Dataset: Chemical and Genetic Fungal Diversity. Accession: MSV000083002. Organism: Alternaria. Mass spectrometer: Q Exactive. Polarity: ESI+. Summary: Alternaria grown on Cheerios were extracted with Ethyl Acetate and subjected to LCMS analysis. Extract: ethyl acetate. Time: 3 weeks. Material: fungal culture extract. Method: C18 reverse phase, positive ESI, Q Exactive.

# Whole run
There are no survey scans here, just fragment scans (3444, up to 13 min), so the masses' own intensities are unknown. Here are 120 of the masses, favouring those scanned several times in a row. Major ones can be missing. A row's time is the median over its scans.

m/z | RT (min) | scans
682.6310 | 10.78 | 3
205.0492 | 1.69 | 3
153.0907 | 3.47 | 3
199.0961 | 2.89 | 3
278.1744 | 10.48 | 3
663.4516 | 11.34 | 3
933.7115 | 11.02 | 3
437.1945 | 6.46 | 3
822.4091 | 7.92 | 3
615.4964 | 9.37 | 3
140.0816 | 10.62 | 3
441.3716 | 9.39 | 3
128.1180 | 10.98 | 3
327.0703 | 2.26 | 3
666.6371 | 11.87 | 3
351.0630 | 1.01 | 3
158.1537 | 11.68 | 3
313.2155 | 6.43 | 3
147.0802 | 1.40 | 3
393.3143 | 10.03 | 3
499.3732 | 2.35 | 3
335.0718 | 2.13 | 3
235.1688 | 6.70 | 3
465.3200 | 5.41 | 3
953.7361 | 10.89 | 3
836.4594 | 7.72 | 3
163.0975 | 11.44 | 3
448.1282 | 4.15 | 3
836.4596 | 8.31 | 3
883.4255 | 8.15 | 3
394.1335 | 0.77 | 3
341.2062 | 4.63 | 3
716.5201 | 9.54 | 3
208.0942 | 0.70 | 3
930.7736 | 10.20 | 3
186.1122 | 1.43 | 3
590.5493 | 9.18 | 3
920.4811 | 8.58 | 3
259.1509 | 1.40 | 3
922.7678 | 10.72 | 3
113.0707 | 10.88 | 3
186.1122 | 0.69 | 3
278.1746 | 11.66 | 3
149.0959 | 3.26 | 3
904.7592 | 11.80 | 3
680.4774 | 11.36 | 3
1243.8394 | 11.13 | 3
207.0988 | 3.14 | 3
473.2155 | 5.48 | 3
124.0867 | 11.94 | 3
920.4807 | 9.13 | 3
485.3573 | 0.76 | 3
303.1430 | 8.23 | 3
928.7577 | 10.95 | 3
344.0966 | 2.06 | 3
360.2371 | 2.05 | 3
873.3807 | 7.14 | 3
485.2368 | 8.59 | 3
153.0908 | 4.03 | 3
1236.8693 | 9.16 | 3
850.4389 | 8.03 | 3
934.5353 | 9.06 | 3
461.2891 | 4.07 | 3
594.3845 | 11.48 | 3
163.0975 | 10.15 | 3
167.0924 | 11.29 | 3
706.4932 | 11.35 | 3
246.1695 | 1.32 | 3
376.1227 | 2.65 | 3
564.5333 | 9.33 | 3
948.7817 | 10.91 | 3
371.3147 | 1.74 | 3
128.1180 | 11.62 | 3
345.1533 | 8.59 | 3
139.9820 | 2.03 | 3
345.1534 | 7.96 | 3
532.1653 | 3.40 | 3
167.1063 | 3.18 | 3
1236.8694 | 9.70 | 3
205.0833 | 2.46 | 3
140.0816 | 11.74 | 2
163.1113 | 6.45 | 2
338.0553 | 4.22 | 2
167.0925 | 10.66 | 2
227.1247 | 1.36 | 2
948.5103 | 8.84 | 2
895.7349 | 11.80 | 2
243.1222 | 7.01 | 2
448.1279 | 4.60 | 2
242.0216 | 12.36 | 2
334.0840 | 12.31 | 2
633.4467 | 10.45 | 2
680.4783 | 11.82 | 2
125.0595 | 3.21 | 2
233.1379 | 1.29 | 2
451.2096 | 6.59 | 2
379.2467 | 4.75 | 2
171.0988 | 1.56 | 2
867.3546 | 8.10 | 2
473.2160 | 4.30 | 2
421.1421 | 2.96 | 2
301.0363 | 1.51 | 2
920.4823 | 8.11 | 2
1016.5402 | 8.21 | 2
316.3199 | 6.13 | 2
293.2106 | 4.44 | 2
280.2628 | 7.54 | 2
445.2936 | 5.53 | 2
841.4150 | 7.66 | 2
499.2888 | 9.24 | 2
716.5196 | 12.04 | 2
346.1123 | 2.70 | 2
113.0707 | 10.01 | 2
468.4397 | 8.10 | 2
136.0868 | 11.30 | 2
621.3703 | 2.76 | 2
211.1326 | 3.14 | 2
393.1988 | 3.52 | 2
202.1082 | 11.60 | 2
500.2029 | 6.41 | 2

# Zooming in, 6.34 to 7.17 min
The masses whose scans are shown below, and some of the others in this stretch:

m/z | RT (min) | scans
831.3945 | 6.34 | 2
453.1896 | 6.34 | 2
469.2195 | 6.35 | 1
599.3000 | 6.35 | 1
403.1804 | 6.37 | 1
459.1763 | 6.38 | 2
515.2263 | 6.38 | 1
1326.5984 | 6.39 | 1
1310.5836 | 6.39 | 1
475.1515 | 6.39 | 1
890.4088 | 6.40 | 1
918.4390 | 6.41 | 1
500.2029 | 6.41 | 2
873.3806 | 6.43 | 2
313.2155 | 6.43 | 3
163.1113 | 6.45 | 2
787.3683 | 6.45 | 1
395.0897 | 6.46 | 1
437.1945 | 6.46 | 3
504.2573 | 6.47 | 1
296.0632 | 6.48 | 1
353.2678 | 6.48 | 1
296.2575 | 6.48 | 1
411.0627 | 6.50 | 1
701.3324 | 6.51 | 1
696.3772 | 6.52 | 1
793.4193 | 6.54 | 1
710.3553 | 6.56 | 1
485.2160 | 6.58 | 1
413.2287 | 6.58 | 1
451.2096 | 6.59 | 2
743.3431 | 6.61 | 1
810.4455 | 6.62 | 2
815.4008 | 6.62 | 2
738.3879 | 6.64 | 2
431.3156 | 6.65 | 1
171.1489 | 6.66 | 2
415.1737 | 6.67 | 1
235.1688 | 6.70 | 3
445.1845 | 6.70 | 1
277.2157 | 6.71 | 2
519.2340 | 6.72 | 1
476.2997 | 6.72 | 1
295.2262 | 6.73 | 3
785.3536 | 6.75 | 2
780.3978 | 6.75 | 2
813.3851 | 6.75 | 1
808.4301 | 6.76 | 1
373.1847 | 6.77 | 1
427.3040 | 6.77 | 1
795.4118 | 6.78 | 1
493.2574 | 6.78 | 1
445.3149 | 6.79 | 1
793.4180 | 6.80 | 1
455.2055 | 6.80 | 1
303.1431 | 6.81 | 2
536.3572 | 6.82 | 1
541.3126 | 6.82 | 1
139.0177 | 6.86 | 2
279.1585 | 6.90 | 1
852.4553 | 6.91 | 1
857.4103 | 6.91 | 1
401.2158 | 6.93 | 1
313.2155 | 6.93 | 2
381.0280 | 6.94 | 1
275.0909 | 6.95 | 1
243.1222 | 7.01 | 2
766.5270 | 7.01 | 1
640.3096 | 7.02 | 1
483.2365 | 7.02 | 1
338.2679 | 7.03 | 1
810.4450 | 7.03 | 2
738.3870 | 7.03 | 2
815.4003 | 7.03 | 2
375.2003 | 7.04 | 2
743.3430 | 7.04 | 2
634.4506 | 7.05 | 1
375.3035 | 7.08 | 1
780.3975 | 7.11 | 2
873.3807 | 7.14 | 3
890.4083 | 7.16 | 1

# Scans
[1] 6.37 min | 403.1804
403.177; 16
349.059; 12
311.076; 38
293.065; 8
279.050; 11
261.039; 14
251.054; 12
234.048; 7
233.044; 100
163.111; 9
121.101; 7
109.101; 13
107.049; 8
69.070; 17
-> Fragments with one fitting formula: 163.111 C11H15O+, 121.101 C9H13+, 109.101 C8H13+, 107.049 C7H7O+, 69.070 C5H9+. Formula: undetermined. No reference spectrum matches.

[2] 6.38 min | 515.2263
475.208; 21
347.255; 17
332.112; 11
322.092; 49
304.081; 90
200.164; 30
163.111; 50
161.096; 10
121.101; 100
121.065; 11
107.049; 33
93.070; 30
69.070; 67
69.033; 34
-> The ion is C28H35O9+. A better scan would help confirm this. (p = 0.96).
Fragment ions:
- 163.111 = C11H15O+
- 161.096 = C11H13O+
- 121.101 = C9H13+
- 121.065 = C8H9O+
- 107.049 = C7H7O+
- 93.070 = C7H9+
- 69.070 = C5H9+
- 69.033 = C4H5O+

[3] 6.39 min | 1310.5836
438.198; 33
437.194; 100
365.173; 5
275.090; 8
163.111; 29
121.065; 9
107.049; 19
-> Fragments with one fitting formula: 163.111 C11H15O+, 121.065 C8H9O+, 107.049 C7H7O+. Formula: undetermined. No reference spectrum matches.

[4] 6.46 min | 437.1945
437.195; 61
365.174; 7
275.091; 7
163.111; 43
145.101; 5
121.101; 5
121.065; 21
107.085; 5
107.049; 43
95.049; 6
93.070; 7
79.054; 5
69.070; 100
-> Ion formula probably C26H29O6+. (p = 0.56).
Fragment ions:
- 437.195 = precursor
- 365.174 = C23H25O4+ (C3H4O2 lost)
- 275.091 = C15H15O5+
- 163.111 = C11H15O+
- 145.101 = C11H13+
- 121.101 = C9H13+
- 121.065 = C8H9O+
- 107.085 = C8H11+
- 107.049 = C7H7O+
- 95.049 = C6H7O+
- 93.070 = C7H9+
- 79.054 = C6H7+
- 69.070 = C5H9+

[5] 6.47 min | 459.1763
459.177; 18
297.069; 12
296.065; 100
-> C26H28NaO6+; most likely C26H28O6 as [M+Na]+. No structure assigned. (p = 0.86).
Fragment ions:
- 459.177 = precursor
- 296.065 = C15H13NaO5+•

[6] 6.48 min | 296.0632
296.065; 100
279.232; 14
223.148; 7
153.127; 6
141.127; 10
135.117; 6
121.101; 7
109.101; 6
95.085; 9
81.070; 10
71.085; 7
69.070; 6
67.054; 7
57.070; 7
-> Fragments with one fitting formula: 95.085 C7H11+, 81.070 C6H9+, 71.085 C5H11+, 69.070 C5H9+, 67.054 C5H7+, 57.070 C4H9+. Formula: undetermined. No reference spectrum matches.

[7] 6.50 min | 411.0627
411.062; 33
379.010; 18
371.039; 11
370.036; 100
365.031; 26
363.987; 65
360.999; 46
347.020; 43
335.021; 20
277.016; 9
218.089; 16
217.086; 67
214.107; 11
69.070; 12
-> Fragments with one fitting formula: 69.070 C5H9+. Formula: undetermined. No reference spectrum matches.

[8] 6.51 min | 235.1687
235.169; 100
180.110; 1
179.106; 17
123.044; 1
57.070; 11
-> [M+H]+ of C15H22O2, probably 3,5-Ditert-butyl-4-hydroxybenzaldehyde, CC(C)(C)c1cc(C=O)cc(C(C)(C)C)c1O. (p = 0.88).
Fragment ions:
- 235.169 = precursor
- 179.106 = C11H15O2+ (piece *c1cc(C=O)cc(C(C)(C)C)c1O)
- 123.044 = C7H7O2+
- 57.070 = C4H9+ (piece *C(C)(C)C)
Ranked candidates for C15H22O2 [M+H]+:
- 3,5-Ditert-butyl-4-hydroxybenzaldehyde, CC(C)(C)c1cc(C=O)cc(C(C)(C)C)c1O 0.88
- 3,5-Di-tert-butylsalicylaldehyde, CC(C)(C)c1cc(C=O)c(O)c(C(C)(C)C)c1 0.06
- not listed 0.06

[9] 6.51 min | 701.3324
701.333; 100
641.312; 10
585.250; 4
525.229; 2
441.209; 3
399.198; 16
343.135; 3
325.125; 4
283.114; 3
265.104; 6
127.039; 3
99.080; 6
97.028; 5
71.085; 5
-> C32H54NaO15+; most likely C32H54O15 as [M+Na]+. No structure assigned. (p = 0.81).
Fragment ions:
- 701.333 = precursor
- 641.312 = C30H50NaO13+ (C2H4O2 lost)
- 585.250 = C26H42NaO13+
- 525.229 = C24H38NaO11+
- 441.209 = C20H34NaO9+
- 399.198 = C18H32NaO8+
- 343.135 = C14H24NaO8+
- 325.125 = C14H22NaO7+
- 283.114 = C12H20NaO6+
- 265.104 = C12H18NaO5+
- 127.039 = C6H7O3+
- 99.080 = C6H11O+
- 97.028 = C5H5O2+
- 71.085 = C5H11+

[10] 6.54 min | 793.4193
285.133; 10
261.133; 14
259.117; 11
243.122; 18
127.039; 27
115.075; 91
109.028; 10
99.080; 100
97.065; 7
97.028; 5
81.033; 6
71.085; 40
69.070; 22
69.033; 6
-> Ion formula probably C38H65O17+. Another ion of the same compound would help confirm this. (p = 0.79).
Fragment ions:
- 285.133 = C14H21O6+
- 261.133 = C12H21O6+
- 259.117 = C12H19O6+
- 243.122 = C12H19O5+
- 127.039 = C6H7O3+
- 115.075 = C6H11O2+
- 109.028 = C6H5O2+
- 99.080 = C6H11O+
- 97.065 = C6H9O+
- 97.028 = C5H5O2+
- 81.033 = C5H5O+
- 71.085 = C5H11+
- 69.070 = C5H9+
- 69.033 = C4H5O+

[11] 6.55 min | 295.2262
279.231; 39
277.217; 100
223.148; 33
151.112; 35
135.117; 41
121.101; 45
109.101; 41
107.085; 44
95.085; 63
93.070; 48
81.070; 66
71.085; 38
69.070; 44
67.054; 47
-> The ion is C18H31O3+. (p = 1.00).
Fragment ions:
- 151.112 = C10H15O+
- 135.117 = C10H15+
- 121.101 = C9H13+
- 109.101 = C8H13+
- 107.085 = C8H11+
- 95.085 = C7H11+
- 93.070 = C7H9+
- 81.070 = C6H9+
- 71.085 = C5H11+
- 69.070 = C5H9+
- 67.054 = C5H7+

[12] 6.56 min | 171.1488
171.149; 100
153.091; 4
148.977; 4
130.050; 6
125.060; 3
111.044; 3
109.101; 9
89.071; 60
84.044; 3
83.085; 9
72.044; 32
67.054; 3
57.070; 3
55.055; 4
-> [M+H]+ of C9H18N2O; best candidate, uncertain: 3-Cyclohexyl-1,1-dimethylurea, CN(C)C(=O)NC1CCCCC1. (p = 0.62).
Fragment ions:
- 171.149 = precursor
- 109.101 = C8H13+ (CH6N2O lost)
- 89.071 = C3H9N2O+ (C6H10 lost)
- 84.044 = C4H6NO+ (C5H13N lost)
- 83.085 = C6H11+ (C3H8N2O lost)
- 72.044 = C3H6NO+ (C6H13N lost)
- 67.054 = C5H7+
- 57.070 = C4H9+
- 55.055 = C4H7+
Ranked candidates for C9H18N2O [M+H]+:
- 3-Cyclohexyl-1,1-dimethylurea, CN(C)C(=O)NC1CCCCC1 0.62
- not listed 0.38

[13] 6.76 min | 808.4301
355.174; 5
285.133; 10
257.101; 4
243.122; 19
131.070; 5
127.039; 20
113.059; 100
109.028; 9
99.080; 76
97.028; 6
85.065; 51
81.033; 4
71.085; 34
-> Ion formula probably C38H66NO17+. (p = 0.63).
Fragment ions:
- 355.174 = C18H27O7+
- 285.133 = C14H21O6+
- 257.101 = C12H17O6+
- 243.122 = C12H19O5+
- 131.070 = C6H11O3+
- 127.039 = C6H7O3+
- 113.059 = C6H9O2+
- 109.028 = C6H5O2+
- 99.080 = C6H11O+
- 97.028 = C5H5O2+
- 85.065 = C5H9O+
- 81.033 = C5H5O+
- 71.085 = C5H11+

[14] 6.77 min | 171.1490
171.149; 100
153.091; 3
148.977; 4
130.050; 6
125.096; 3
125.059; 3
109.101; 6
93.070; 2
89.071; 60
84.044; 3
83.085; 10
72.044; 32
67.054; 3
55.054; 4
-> [M+H]+ of C9H18N2O; best candidate, uncertain: 3-Cyclohexyl-1,1-dimethylurea, CN(C)C(=O)NC1CCCCC1. (p = 0.63).
Fragment ions:
- 171.149 = precursor
- 125.096 = C8H13O+ (CH6N2 lost)
- 109.101 = C8H13+ (CH6N2O lost)
- 93.070 = C7H9+
- 89.071 = C3H9N2O+ (C6H10 lost)
- 84.044 = C4H6NO+ (C5H13N lost)
- 83.085 = C6H11+ (C3H8N2O lost)
- 72.044 = C3H6NO+ (C6H13N lost)
- 67.054 = C5H7+
- 55.054 = C4H7+
Ranked candidates for C9H18N2O [M+H]+:
- 3-Cyclohexyl-1,1-dimethylurea, CN(C)C(=O)NC1CCCCC1 0.63
- not listed 0.37

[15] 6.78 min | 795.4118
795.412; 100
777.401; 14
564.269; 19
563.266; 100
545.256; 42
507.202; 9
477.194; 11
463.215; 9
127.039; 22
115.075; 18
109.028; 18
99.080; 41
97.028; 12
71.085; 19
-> Losses from the precursor: H2O to 777.401. Fragments with one fitting formula: 127.039 C6H7O3+, 115.075 C6H11O2+, 109.028 C6H5O2+, 99.080 C6H11O+, 97.028 C5H5O2+. Formula: undetermined. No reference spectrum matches.

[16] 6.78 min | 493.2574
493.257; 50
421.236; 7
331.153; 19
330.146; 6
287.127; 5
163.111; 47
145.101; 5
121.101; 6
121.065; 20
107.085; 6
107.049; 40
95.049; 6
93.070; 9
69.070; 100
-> Ranked ion formulas (unconfirmed): C30H37O6+ 0.81. Under C30H37O6+: fragments: 421.236 C27H33O4+, 331.153 C19H23O5+, 287.127 C17H19O4+, 163.111 C11H15O+, 145.101 C11H13+, 121.101 C9H13+, 121.065 C8H9O+, 107.085 C8H11+, 107.049 C7H7O+, 95.049 C6H7O+, 93.070 C7H9+, 69.070 C5H9+. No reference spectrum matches.

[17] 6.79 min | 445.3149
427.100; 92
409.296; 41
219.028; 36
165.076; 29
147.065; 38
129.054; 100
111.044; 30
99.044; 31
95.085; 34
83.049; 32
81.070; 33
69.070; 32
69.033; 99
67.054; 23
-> Tentatively the lipid FA 18:2 ester of mannitol (C24H44O7, [M+H]+). (p = 0.51).
Fragment ions:
- 165.076 = C6H13O5+
- 147.065 = C6H11O4+
- 129.054 = C6H9O3+
- 111.044 = C6H7O2+
- 99.044 = C5H7O2+
- 95.085 = C7H11+
- 83.049 = C5H7O+
- 81.070 = C6H9+
- 69.070 = C5H9+
- 69.033 = C4H5O+
- 67.054 = C5H7+

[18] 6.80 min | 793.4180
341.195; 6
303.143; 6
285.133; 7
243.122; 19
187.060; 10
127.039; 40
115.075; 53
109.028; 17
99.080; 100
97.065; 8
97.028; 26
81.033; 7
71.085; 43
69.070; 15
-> Ion formula probably C38H65O17+. Another ion of the same compound would help confirm this. (p = 0.62).
Fragment ions:
- 341.195 = C18H29O6+
- 303.143 = C14H23O7+
- 285.133 = C14H21O6+
- 243.122 = C12H19O5+
- 187.060 = C8H11O5+
- 127.039 = C6H7O3+
- 115.075 = C6H11O2+
- 109.028 = C6H5O2+
- 99.080 = C6H11O+
- 97.065 = C6H9O+
- 97.028 = C5H5O2+
- 81.033 = C5H5O+
- 71.085 = C5H11+
- 69.070 = C5H9+

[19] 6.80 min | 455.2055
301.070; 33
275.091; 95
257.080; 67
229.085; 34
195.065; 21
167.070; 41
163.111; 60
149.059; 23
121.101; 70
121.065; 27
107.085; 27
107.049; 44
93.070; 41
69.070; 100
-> C26H31O7+; most likely C26H30O7 as [M+H]+. No structure assigned. (p = 0.89).
Fragment ions:
- 301.070 = C16H13O6+
- 275.091 = C15H15O5+
- 257.080 = C15H13O4+
- 229.085 = C14H13O3+
- 195.065 = C10H11O4+
- 167.070 = C9H11O3+
- 163.111 = C11H15O+
- 149.059 = C9H9O2+
- 121.101 = C9H13+
- 121.065 = C8H9O+
- 107.085 = C8H11+
- 107.049 = C7H7O+
- 93.070 = C7H9+
- 69.070 = C5H9+
Ranked candidates for C26H30O7 [M+H]+:
- Bulgarialactone D, CCC(C)C=CC=CC=CC(=O)C=C(O)C1=C2CC3=C(COC(CO)C3)C(=O)C2(C)OC1=O 0.38
- not listed 0.62

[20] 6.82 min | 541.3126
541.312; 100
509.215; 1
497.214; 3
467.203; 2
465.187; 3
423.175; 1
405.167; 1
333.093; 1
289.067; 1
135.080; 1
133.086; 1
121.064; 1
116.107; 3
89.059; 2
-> The ion is C30H46NaO7+. A better scan would help confirm this.

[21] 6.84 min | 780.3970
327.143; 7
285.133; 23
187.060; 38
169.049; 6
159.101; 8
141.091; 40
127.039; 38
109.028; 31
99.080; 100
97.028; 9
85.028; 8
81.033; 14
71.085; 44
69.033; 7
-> Ion formula probably C36H62NO17+. (p = 0.56).
Fragment ions:
- 327.143 = C16H23O7+
- 285.133 = C14H21O6+
- 187.060 = C8H11O5+
- 169.049 = C8H9O4+
- 159.101 = C8H15O3+
- 141.091 = C8H13O2+
- 127.039 = C6H7O3+
- 109.028 = C6H5O2+
- 99.080 = C6H11O+
- 97.028 = C5H5O2+
- 85.028 = C4H5O2+
- 81.033 = C5H5O+
- 71.085 = C5H11+
- 69.033 = C4H5O+

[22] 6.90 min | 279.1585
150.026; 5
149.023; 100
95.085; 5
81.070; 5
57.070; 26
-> Tentatively Dibutyl phthalate, CCCCOC(=O)c1ccccc1C(=O)OCCCC or a related isomer (C16H22O4, [M+H]+). (p = 0.65). Likely class: Benzene and substituted derivatives.
Fragment ions:
- 149.023 = C8H5O3+
- 95.085 = C7H11+
- 81.070 = C6H9+
- 57.070 = C4H9+

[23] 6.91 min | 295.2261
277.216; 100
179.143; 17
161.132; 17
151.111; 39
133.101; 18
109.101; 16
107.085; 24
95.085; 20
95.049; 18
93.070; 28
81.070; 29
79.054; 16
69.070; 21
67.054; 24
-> Tentatively the lipid FA 18:3;O (C18H30O3, [M+H]+). (p = 0.56).
Fragment ions:
- 277.216 = C18H29O2+ (H2O lost)
- 179.143 = C12H19O+
- 161.132 = C12H17+
- 151.111 = C10H15O+
- 133.101 = C10H13+
- 109.101 = C8H13+
- 107.085 = C8H11+
- 95.085 = C7H11+
- 95.049 = C6H7O+
- 93.070 = C7H9+
- 81.070 = C6H9+
- 79.054 = C6H7+
- 69.070 = C5H9+
- 67.054 = C5H7+

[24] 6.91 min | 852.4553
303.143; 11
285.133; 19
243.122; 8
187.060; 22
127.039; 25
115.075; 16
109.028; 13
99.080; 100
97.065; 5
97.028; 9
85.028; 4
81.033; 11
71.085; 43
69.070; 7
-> Ion formula probably C40H70NO18+. Another ion of the same compound would help confirm this. (p = 0.58).
Fragment ions:
- 303.143 = C14H23O7+
- 285.133 = C14H21O6+
- 243.122 = C12H19O5+
- 187.060 = C8H11O5+
- 127.039 = C6H7O3+
- 115.075 = C6H11O2+
- 109.028 = C6H5O2+
- 99.080 = C6H11O+
- 97.065 = C6H9O+
- 97.028 = C5H5O2+
- 85.028 = C4H5O2+
- 81.033 = C5H5O+
- 71.085 = C5H11+
- 69.070 = C5H9+

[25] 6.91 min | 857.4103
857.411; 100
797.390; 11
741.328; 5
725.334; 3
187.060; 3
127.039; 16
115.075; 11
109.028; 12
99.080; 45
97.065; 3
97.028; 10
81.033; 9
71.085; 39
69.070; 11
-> Ion formula probably C40H66NaO18+. Another ion of the same compound would help confirm this. (p = 0.72).
Fragment ions:
- 857.411 = precursor
- 797.390 = C38H62NaO16+ (C2H4O2 lost)
- 741.328 = C34H54NaO16+
- 725.334 = C34H54NaO15+
- 187.060 = C8H11O5+
- 127.039 = C6H7O3+
- 115.075 = C6H11O2+
- 109.028 = C6H5O2+
- 99.080 = C6H11O+
- 97.065 = C6H9O+
- 97.028 = C5H5O2+
- 81.033 = C5H5O+
- 71.085 = C5H11+
- 69.070 = C5H9+

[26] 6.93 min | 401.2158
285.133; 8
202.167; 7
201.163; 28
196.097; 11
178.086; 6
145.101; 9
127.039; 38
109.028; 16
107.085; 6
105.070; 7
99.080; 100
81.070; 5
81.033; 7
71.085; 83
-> C20H33O8+; most likely C20H32O8 as [M+H]+. No structure assigned. (p = 0.74).
Fragment ions:
- 285.133 = C14H21O6+
- 201.163 = C15H21+
- 145.101 = C11H13+
- 127.039 = C6H7O3+
- 109.028 = C6H5O2+
- 107.085 = C8H11+
- 105.070 = C8H9+
- 99.080 = C6H11O+
- 81.070 = C6H9+
- 81.033 = C5H5O+
- 71.085 = C5H11+

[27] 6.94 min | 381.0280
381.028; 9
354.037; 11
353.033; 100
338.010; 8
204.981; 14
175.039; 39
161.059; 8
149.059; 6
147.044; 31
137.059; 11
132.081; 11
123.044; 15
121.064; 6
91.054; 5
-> Ion formula probably C18H15Cl2O5+. (p = 0.65).
Fragment ions:
- 381.028 = precursor
- 353.033 = C17H15Cl2O4+ (CO lost)
- 204.981 = C8H7Cl2O2+
- 175.039 = C10H7O3+
- 161.059 = C10H9O2+
- 149.059 = C9H9O2+
- 147.044 = C9H7O2+
- 137.059 = C8H9O2+
- 123.044 = C7H7O2+
- 121.064 = C8H9O+
- 91.054 = C7H7+

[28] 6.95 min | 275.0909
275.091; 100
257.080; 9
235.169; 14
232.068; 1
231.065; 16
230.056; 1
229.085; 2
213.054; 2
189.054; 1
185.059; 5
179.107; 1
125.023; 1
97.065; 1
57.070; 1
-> C15H15O5+; most likely C15H14O5 as [M+H]+. No structure assigned. (p = 0.76).
Fragment ions:
- 275.091 = precursor
- 257.080 = C15H13O4+ (H2O lost)
- 231.065 = C13H11O4+ (C2H4O lost)
- 229.085 = C14H13O3+ (CH2O2 lost)
- 213.054 = C13H9O3+ (C2H6O2 lost)
- 189.054 = C11H9O3+ (C4H6O2 lost)
- 185.059 = C12H9O2+ (C3H6O3 lost)
- 125.023 = C6H5O3+
- 97.065 = C6H9O+
- 57.070 = C4H9+

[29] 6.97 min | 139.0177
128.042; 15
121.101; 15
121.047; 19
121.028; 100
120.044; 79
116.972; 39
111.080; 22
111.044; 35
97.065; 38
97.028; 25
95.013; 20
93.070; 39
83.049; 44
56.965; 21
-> Reads as calcium adduct ion (CaC4H7N2O+). A better scan would help confirm this. (p = 0.77)

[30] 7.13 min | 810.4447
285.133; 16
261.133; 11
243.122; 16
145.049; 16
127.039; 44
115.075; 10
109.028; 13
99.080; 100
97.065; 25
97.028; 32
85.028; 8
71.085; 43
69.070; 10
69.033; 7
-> C38H68NO17+; most likely C38H64O17 as [M+NH4]+. No structure assigned. (p = 0.81). Likely class: Saccharolipids.
Fragment ions:
- 285.133 = C14H21O6+
- 261.133 = C12H21O6+
- 243.122 = C12H19O5+
- 145.049 = C6H9O4+
- 127.039 = C6H7O3+
- 115.075 = C6H11O2+
- 109.028 = C6H5O2+
- 99.080 = C6H11O+
- 97.065 = C6H9O+
- 97.028 = C5H5O2+
- 85.028 = C4H5O2+
- 71.085 = C5H11+
- 69.070 = C5H9+
- 69.033 = C4H5O+

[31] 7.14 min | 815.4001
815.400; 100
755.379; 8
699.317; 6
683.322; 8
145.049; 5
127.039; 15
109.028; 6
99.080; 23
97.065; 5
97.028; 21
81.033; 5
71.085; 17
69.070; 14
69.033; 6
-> Appears at about the same time as scan 30, and the two masses fit one molecule, C38H64O17, as [M+NH4]+ there and [M+Na]+ here. The ion is then C38H64NaO17+.
Fragment ions:
- 815.400 = precursor
- 755.379 = C36H60NaO15+ (C2H4O2 lost)
- 699.317 = C32H52NaO15+
- 683.322 = C32H52NaO14+
- 145.049 = C6H9O4+
- 127.039 = C6H7O3+
- 109.028 = C6H5O2+
- 99.080 = C6H11O+
- 97.065 = C6H9O+
- 97.028 = C5H5O2+
- 81.033 = C5H5O+
- 71.085 = C5H11+
- 69.070 = C5H9+
- 69.033 = C4H5O+

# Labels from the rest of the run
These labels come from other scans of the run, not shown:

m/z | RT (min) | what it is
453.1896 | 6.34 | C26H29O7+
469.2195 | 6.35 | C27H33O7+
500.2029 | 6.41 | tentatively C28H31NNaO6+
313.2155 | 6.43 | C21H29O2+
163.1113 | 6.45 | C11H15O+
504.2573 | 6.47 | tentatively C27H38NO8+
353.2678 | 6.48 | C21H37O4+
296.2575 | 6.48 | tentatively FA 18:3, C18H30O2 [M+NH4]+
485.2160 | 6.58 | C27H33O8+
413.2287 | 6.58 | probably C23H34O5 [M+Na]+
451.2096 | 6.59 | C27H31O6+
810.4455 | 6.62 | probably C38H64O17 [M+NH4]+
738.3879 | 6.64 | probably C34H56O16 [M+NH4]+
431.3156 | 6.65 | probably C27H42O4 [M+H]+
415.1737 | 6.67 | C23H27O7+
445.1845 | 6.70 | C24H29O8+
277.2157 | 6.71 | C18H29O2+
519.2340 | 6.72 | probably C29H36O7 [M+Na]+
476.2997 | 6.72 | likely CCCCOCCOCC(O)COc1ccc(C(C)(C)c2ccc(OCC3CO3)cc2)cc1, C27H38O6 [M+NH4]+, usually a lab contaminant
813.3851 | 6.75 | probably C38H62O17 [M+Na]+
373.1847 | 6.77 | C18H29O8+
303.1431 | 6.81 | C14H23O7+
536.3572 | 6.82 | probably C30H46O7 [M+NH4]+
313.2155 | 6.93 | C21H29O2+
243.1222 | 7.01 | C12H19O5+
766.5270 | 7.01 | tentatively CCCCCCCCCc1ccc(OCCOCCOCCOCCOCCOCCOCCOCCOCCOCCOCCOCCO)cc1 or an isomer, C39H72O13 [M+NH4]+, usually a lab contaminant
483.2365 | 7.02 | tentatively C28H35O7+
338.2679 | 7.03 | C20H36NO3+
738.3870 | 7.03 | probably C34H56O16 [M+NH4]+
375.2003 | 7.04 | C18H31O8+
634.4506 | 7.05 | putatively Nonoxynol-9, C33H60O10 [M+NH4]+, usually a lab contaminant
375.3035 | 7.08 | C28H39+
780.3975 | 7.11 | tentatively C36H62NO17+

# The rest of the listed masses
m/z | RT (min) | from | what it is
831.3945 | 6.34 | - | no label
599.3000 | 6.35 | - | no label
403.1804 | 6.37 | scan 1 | no label
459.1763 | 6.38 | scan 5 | probably C26H28O6 [M+Na]+
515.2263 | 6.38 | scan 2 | probably C28H35O9+
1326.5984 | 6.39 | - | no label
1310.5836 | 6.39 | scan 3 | no label
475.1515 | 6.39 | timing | probably [M+K]+ of the molecule that gives 459.1763 (C26H28O6)
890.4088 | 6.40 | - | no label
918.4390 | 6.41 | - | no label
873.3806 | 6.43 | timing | probably [2M+H]+ of the molecule that gives 459.1763 (C26H28O6)
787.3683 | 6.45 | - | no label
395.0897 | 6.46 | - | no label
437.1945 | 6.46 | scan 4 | tentatively C26H29O6+
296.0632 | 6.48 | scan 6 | no label
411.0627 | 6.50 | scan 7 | no label
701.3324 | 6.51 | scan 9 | probably C32H54O15 [M+Na]+
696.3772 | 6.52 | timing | probably [M+NH4]+ of the molecule that gives 701.3324 (C32H54O15)
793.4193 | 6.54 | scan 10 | tentatively C38H65O17+
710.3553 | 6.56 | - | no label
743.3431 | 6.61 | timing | probably [M+Na]+ of the molecule that gives 738.3879 (C34H56O16)
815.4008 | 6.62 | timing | probably [M+Na]+ of the molecule that gives 810.4455 (C38H64O17)
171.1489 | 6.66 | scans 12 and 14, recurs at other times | tentatively 3-Cyclohexyl-1,1-dimethylurea, C9H18N2O [M+H]+ (perhaps background, or a peak's tail)
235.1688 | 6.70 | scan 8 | likely 3,5-Ditert-butyl-4-hydroxybenzaldehyde, C15H22O2 [M+H]+, usually a lab contaminant
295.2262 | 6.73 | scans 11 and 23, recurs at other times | tentatively FA 18:3;O, C18H30O3 [M+H]+ (perhaps background, or a peak's tail)
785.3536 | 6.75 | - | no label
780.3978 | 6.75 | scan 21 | tentatively C36H62NO17+
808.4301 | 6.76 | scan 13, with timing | probably [M+NH4]+ of the molecule that gives 813.3851 (C38H62O17)
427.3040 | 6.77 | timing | probably [M+H-H2O]+ of the molecule that gives 445.3149 (tentatively FA 18:2 ester of mannitol)
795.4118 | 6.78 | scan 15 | no label
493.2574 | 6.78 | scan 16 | no label
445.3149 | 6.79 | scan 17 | tentatively FA 18:2 ester of mannitol, C24H44O7 [M+H]+
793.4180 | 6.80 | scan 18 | tentatively C38H65O17+
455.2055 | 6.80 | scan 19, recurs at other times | probably C26H30O7 [M+H]+ (perhaps background, or a peak's tail)
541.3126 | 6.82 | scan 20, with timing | probably [M+Na]+ of the molecule that gives 536.3572 (C30H46O7)
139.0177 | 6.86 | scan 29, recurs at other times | probably a calcium adduct ion (perhaps background, or a peak's tail)
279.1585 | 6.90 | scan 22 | tentatively Dibutyl phthalate or an isomer, C16H22O4 [M+H]+, usually a lab contaminant
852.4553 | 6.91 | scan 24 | tentatively C40H70NO18+
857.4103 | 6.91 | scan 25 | tentatively C40H66NaO18+
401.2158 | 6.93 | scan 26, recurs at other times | probably C20H32O8 [M+H]+ (perhaps background, or a peak's tail)
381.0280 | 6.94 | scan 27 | tentatively C18H15Cl2O5+
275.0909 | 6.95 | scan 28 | probably C15H14O5 [M+H]+
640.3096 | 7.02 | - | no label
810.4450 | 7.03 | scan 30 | probably C38H64O17 [M+NH4]+
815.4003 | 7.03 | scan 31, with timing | probably [M+Na]+ of the molecule that gives 810.4450 (C38H64O17)
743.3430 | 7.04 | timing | probably [M+Na]+ of the molecule that gives 738.3870 (C34H56O16)
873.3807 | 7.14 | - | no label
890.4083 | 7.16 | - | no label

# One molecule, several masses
- At 6.38 min, 3 masses probably come from one molecule, C26H28O6: 459.1763 [M+Na]+, 475.1515 [M+K]+ and 873.3806 [2M+H]+.
- At 6.51 min, 2 masses probably come from one molecule, C32H54O15: 701.3324 [M+Na]+ and 696.3772 [M+NH4]+.
- At 6.62 min, 2 masses probably come from one molecule, C38H64O17: 810.4455 [M+NH4]+ and 815.4008 [M+Na]+.
- At 6.64 min, 2 masses probably come from one molecule, C34H56O16: 738.3879 [M+NH4]+ and 743.3431 [M+Na]+.
- At 6.75 min, 2 masses probably come from one molecule, C38H62O17: 813.3851 [M+Na]+ and 808.4301 [M+NH4]+.
- At 6.79 min, 2 masses probably come from one molecule, tentatively FA 18:2 ester of mannitol (C24H44O7): 445.3149 [M+H]+ and 427.3040 [M+H-H2O]+.
- At 6.82 min, 2 masses probably come from one molecule, C30H46O7: 536.3572 [M+NH4]+ and 541.3126 [M+Na]+.
- At 7.03 min, 2 masses probably come from one molecule, C38H64O17: 810.4450 [M+NH4]+ and 815.4003 [M+Na]+.
- At 7.03 min, 2 masses probably come from one molecule, C34H56O16: 738.3870 [M+NH4]+ and 743.3430 [M+Na]+.